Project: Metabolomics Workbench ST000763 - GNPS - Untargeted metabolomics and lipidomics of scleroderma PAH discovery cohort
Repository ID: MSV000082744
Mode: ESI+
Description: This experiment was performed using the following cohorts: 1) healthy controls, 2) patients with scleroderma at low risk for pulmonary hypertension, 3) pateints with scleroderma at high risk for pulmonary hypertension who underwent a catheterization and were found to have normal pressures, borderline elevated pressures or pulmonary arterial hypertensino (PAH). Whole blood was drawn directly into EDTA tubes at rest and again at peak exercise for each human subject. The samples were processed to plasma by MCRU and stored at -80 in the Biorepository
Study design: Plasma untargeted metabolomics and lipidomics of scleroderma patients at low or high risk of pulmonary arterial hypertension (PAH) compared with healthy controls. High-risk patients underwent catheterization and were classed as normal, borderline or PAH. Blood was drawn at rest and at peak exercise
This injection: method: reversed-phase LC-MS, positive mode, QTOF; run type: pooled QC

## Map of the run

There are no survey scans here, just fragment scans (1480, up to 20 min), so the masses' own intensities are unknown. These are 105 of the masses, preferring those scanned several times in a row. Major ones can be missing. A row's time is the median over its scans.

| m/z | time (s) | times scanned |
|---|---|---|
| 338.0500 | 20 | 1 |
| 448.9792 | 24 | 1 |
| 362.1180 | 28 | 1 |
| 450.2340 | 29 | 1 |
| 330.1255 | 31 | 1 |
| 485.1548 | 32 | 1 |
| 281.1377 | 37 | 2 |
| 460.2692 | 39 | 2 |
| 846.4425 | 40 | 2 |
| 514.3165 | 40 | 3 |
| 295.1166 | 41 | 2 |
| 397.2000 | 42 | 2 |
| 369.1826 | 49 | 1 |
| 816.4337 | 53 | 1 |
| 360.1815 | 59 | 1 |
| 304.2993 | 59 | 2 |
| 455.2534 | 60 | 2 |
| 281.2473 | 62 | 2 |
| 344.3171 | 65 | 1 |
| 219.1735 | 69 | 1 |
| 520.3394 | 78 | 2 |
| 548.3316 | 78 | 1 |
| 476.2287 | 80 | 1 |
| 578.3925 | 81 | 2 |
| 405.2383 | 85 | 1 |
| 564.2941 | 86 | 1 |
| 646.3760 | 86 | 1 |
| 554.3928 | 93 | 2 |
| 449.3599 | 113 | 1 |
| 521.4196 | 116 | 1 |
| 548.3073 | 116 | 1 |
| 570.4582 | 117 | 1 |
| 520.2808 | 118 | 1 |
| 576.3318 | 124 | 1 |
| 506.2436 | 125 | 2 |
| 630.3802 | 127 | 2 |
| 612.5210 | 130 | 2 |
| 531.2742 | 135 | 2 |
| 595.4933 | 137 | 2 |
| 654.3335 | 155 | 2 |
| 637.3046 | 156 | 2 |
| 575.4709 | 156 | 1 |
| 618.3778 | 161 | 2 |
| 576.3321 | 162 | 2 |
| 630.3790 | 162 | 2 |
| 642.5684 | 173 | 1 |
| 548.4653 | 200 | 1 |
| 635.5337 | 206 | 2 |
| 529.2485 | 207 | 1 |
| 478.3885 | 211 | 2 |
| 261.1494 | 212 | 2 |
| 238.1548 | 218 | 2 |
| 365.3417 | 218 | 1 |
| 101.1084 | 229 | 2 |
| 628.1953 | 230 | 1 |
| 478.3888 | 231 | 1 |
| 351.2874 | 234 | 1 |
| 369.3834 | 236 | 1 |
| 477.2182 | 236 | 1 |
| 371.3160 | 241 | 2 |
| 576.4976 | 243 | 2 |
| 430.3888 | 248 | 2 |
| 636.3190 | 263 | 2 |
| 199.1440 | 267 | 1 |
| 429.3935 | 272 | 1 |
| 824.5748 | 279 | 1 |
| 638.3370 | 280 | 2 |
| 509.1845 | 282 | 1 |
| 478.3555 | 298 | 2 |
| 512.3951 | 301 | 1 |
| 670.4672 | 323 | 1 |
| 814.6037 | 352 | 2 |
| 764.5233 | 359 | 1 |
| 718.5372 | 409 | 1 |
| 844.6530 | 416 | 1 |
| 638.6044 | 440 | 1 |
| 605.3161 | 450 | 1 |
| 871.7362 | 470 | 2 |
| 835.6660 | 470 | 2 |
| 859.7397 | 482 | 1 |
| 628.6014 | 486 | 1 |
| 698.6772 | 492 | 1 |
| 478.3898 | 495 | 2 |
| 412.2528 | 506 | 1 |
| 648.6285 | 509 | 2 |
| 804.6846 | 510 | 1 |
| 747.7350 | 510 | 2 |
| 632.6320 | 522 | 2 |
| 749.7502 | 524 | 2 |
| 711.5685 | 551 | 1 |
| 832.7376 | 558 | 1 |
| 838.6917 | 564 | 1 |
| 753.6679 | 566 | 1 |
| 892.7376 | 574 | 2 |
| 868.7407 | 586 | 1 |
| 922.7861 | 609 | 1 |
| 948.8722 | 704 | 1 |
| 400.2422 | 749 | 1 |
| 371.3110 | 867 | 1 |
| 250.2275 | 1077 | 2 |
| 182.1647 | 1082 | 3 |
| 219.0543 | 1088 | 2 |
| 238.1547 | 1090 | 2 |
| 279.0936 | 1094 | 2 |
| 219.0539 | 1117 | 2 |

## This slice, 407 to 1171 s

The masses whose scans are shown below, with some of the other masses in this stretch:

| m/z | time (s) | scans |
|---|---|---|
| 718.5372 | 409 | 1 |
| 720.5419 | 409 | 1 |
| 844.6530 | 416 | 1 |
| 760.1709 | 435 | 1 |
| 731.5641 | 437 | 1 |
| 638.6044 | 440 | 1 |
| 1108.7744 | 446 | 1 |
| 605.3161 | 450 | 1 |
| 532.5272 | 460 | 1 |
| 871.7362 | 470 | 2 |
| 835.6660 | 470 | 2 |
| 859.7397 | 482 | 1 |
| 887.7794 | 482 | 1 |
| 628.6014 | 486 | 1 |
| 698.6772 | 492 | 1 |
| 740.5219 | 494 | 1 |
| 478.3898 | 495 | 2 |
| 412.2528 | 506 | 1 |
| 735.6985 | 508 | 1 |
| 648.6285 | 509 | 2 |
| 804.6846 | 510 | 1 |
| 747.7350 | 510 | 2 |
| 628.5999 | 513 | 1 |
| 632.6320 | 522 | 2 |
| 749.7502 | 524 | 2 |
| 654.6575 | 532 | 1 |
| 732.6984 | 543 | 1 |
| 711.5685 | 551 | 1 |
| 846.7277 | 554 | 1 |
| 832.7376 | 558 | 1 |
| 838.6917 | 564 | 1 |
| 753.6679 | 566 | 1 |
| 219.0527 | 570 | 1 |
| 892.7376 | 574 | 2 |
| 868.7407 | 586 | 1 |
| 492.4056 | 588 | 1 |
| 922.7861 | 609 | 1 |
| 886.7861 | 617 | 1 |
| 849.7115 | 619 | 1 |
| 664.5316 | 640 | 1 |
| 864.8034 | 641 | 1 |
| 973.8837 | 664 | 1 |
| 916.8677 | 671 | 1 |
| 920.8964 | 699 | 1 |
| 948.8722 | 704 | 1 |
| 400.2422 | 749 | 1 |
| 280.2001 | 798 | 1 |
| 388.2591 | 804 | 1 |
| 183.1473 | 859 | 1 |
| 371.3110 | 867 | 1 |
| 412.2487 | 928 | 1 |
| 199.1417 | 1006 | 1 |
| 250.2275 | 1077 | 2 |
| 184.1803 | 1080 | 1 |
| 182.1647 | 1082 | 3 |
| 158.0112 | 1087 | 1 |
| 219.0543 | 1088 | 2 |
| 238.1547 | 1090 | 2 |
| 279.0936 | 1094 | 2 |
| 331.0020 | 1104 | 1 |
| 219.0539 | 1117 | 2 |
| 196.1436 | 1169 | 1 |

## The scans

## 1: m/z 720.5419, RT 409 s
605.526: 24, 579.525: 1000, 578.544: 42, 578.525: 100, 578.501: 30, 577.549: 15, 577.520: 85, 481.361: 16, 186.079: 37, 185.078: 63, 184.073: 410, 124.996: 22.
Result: Best ion formula, uncertain: C39H77NO8P+. The selected precursor is its M+2 isotope peak. (p = 0.68)

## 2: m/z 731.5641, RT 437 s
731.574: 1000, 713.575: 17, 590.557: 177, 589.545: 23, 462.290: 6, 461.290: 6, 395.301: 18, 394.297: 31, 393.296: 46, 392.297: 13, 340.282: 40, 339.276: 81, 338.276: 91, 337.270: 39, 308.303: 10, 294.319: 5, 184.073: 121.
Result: Tentatively the lipid PE-Cer 38:2;O3 (C40H79N2O7P, [M+H]+). (p = 0.59).
Assigned peaks: 731.574 C40H80N2O7P+ (precursor); 394.297 C23H40NO4+; 392.297 C27H38NO+; 339.276 C16H40N2O3P+; 184.073 C5H15NO4P+

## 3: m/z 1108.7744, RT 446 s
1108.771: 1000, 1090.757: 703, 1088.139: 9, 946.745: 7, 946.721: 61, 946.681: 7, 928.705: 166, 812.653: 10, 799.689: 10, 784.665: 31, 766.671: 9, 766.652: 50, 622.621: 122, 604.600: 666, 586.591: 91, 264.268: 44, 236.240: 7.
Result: C58H110NO18+; most likely C58H109NO18 as [M+H]+. No structure assigned.

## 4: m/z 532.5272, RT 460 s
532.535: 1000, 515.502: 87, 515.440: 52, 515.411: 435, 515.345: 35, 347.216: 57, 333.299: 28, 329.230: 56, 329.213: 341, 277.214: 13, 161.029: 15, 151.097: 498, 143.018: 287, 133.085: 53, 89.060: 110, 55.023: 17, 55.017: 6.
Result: Mass differences fit NH3 to 515.502. Small ions: 89.060 C4H9O2+.

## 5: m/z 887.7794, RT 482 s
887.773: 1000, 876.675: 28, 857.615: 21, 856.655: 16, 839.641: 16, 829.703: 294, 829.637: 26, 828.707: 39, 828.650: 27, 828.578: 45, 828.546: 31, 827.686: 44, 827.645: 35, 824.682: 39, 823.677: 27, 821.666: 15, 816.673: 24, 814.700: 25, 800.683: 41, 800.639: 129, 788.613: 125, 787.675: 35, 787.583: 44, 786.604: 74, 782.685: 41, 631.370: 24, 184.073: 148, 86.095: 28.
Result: Mass differences fit C3H9N to 828.707. Small ions: 86.095 C5H12N+.

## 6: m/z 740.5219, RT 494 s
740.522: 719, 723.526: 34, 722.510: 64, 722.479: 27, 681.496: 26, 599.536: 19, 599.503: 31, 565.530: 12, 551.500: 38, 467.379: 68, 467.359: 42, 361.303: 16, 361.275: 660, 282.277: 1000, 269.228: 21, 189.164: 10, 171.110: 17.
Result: Best ion formula, uncertain: C41H75NO8P+. A better scan would help confirm this.

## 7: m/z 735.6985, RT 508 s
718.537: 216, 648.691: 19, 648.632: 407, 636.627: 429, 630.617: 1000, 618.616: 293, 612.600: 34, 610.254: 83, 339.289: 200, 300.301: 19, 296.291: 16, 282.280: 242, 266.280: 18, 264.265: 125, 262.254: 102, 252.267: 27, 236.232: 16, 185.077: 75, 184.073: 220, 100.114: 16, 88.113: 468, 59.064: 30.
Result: Tentative formulas, best first: C46H91N2O4+, score 0.73. Top candidate: [M+H]+ of C46H90N2O4. Under C46H91N2O4+: assigned product ions: 648.632 C42H82NO3+, 636.627 C41H82NO3+, 630.617 C42H80NO2+, 618.616 C41H80NO2+, 339.289 C21H39O3+, 282.280 C18H36NO+, 262.254 C18H32N+, 88.113 C5H14N+.

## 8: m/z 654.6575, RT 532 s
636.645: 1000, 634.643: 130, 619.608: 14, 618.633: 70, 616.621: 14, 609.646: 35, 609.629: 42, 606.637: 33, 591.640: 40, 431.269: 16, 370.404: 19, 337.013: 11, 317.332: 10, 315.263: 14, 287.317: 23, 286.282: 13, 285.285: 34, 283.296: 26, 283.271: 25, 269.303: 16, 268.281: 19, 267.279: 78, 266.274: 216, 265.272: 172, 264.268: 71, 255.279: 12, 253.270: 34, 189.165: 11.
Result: Mass differences fit H2O to 636.645. Tentative formulas, best first: C45H84NO+, score 0.33.

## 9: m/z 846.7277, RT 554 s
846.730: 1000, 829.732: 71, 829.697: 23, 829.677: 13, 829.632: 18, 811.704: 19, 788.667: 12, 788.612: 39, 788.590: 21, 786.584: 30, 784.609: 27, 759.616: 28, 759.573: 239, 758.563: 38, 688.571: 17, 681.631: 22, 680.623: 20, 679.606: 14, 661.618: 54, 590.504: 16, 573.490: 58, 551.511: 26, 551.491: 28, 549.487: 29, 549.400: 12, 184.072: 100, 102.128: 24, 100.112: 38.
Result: Small ions: 102.128 C6H16N+, 100.112 C6H14N+.

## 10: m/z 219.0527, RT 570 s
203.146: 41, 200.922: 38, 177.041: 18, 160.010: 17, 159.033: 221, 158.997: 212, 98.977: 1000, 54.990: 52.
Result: Reads as metal adduct ion. (p = 0.60)

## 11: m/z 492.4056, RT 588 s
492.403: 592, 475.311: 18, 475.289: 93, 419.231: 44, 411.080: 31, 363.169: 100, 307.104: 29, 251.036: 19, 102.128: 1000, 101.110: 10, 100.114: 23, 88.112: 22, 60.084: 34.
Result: Small ions: 102.128 C6H16N+. Tentative formulas, best first: C30H54NO4+, score 0.42.

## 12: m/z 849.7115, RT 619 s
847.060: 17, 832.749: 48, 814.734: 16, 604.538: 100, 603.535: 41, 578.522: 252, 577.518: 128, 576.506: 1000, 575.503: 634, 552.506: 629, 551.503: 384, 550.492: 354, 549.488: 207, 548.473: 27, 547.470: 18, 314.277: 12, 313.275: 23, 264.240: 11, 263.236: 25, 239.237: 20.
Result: Best ion formula, uncertain: C52H97O8+.

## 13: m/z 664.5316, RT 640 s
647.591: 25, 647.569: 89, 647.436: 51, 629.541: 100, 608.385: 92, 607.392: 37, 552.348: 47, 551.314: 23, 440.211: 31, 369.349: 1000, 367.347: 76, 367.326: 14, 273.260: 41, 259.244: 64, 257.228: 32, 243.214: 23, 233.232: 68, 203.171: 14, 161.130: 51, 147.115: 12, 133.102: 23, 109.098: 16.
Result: Best ion formula, uncertain: C36H75NO7P+. This spectrum alone may not be enough to confirm it.

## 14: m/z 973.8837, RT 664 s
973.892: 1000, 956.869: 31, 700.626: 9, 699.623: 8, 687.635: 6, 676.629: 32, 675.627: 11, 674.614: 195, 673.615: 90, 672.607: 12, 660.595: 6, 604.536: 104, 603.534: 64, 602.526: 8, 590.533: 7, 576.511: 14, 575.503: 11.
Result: Best ion formula, uncertain: C61H117N2O6+. Another ion of the same compound would help confirm this. (p = 0.64).
Assigned peaks: 973.892 C61H117N2O6+ (precursor); 956.869 C61H114NO6+ loss of NH3; 700.626 C45H82NO4+; 699.623 C41H83N2O6+; 673.615 C44H81O4+

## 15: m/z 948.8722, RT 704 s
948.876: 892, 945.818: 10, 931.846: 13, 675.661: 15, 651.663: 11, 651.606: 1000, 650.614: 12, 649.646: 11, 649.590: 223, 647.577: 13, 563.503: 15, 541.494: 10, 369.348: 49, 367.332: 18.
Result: C63H114NO4+; most likely C63H110O4 as [M+NH4]+. No structure assigned. (p = 0.74).
Assigned peaks: 948.876 C63H114NO4+ (precursor); 651.606 C45H79O2+; 649.590 C45H77O2+
Candidates for C63H110O4 [M+NH4]+, with the chance of each: CCCCCC=CCC=CCCCCCCCC(=O)OC(CCCCCC)CCCCCCCCCCC(=O)OC1CCC2(C)C(=CCC3C2CCC2(C)C(C(C)CCCC(C)C)CCC32)C1 (in silico), p=0.19; none of these, p=0.81

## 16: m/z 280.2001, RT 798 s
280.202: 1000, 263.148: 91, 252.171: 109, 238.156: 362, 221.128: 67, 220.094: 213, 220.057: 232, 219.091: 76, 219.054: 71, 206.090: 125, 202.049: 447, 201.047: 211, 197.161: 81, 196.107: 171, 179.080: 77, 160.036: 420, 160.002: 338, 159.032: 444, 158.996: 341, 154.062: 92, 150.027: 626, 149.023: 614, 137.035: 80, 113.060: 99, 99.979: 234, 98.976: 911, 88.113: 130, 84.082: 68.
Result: Small ions: 113.060 C6H9O2+, 88.113 C5H14N+, 84.082 C5H10N+.

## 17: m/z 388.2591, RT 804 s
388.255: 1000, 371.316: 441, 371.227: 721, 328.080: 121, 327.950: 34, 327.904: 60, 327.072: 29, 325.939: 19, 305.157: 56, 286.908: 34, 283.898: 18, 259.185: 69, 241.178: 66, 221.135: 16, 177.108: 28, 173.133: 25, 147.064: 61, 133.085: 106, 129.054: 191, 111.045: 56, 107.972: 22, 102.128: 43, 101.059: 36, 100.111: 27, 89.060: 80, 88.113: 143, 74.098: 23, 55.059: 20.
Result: Small ions: 111.045 C6H7O2+, 102.128 C6H16N+, 89.060 C4H9O2+, 88.113 C5H14N+.

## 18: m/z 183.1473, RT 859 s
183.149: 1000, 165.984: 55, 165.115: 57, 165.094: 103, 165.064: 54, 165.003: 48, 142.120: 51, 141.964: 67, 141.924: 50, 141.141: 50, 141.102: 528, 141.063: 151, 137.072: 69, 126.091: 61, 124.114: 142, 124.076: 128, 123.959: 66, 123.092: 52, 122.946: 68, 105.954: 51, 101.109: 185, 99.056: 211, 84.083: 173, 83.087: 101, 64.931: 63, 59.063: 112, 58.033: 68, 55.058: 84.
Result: Small ions: 123.092 C7H11N2+.

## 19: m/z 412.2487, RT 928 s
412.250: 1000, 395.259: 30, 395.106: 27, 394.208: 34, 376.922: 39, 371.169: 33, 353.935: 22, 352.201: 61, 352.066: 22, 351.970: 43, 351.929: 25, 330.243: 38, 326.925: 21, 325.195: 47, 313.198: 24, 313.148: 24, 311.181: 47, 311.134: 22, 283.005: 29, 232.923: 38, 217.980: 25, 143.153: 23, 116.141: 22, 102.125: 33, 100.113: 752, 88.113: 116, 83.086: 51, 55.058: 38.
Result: Tentative formulas, best first: C25H34NO4+, score 0.57. Top candidate: [M+H]+ of C25H33NO4. Under C25H34NO4+: assigned product ions: 330.243 C21H32NO2+, 311.181 C24H23+, 100.113 C6H14N+, 88.113 C5H14N+, 83.086 C6H11+.

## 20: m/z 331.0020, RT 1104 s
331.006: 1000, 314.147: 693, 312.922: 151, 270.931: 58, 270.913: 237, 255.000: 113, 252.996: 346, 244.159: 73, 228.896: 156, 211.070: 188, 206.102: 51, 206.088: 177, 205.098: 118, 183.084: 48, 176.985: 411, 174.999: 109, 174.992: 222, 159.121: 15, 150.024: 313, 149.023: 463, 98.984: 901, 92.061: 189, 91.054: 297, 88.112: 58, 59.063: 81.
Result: Small ions: 91.054 C7H7+, 88.112 C5H14N+.

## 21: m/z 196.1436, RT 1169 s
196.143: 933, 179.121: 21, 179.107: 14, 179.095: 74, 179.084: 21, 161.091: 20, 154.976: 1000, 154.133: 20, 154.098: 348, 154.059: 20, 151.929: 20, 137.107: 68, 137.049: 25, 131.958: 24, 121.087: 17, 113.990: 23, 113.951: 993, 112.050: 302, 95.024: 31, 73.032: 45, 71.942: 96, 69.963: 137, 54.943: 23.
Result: Mass differences fit C3H6 to 154.098. Small ions: 137.107 C8H13N2+, 112.050 C4H6N3O+.

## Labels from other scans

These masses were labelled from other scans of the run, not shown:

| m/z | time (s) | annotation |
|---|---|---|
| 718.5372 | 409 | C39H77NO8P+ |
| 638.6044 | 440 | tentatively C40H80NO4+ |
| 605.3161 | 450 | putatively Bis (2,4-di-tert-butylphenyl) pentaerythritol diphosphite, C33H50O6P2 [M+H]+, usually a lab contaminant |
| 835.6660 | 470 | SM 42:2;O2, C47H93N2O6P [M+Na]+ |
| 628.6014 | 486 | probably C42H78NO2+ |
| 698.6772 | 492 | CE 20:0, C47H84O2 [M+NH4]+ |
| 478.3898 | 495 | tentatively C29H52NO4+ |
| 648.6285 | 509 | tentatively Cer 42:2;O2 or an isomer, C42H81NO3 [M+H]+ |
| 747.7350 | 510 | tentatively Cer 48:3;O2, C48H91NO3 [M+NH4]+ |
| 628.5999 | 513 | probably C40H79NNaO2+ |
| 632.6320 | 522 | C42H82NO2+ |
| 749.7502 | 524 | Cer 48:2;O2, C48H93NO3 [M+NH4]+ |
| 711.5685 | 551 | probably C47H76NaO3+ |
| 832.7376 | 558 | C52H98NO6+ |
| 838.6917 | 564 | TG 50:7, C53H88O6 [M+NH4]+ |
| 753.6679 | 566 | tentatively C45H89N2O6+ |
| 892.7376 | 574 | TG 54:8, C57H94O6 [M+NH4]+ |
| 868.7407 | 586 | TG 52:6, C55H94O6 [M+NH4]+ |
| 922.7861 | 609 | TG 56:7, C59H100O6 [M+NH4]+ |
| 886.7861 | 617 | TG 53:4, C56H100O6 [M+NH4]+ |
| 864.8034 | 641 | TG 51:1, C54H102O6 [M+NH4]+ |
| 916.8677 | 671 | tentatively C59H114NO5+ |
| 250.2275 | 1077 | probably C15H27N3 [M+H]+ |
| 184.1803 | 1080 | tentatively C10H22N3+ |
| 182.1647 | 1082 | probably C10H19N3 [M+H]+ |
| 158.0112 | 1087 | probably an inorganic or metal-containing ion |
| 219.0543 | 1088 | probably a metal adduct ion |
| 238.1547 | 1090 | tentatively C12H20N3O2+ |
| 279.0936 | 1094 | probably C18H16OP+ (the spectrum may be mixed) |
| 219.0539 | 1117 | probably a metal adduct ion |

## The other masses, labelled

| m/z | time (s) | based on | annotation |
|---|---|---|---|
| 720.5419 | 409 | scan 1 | perhaps an isotope peak of C39H77NO8P+ |
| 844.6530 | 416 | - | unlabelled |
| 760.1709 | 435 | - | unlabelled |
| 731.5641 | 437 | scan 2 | tentatively PE-Cer 38:2;O3, C40H79N2O7P [M+H]+ |
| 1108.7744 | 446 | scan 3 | probably C58H109NO18 [M+H]+ |
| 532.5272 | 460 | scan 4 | unlabelled |
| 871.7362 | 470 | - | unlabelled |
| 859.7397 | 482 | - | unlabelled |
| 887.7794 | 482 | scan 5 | unlabelled |
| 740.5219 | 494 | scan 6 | tentatively C41H75NO8P+ |
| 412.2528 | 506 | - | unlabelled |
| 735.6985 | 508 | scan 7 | unlabelled |
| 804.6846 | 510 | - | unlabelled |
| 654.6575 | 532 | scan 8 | unlabelled |
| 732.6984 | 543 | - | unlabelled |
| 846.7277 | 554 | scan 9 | unlabelled |
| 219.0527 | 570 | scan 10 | probably a metal adduct ion |
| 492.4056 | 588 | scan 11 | unlabelled |
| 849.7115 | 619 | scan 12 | tentatively C52H97O8+ |
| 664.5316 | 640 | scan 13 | tentatively C36H75NO7P+ |
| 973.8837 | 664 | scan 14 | tentatively C61H117N2O6+ |
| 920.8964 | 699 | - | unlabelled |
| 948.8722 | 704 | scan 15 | probably C63H110O4 [M+NH4]+ |
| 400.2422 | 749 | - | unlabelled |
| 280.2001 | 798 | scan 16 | unlabelled |
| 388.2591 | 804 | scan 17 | unlabelled |
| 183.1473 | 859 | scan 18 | unlabelled |
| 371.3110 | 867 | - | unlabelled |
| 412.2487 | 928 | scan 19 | unlabelled |
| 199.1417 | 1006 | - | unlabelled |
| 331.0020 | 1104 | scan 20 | unlabelled |
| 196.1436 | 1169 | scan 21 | unlabelled |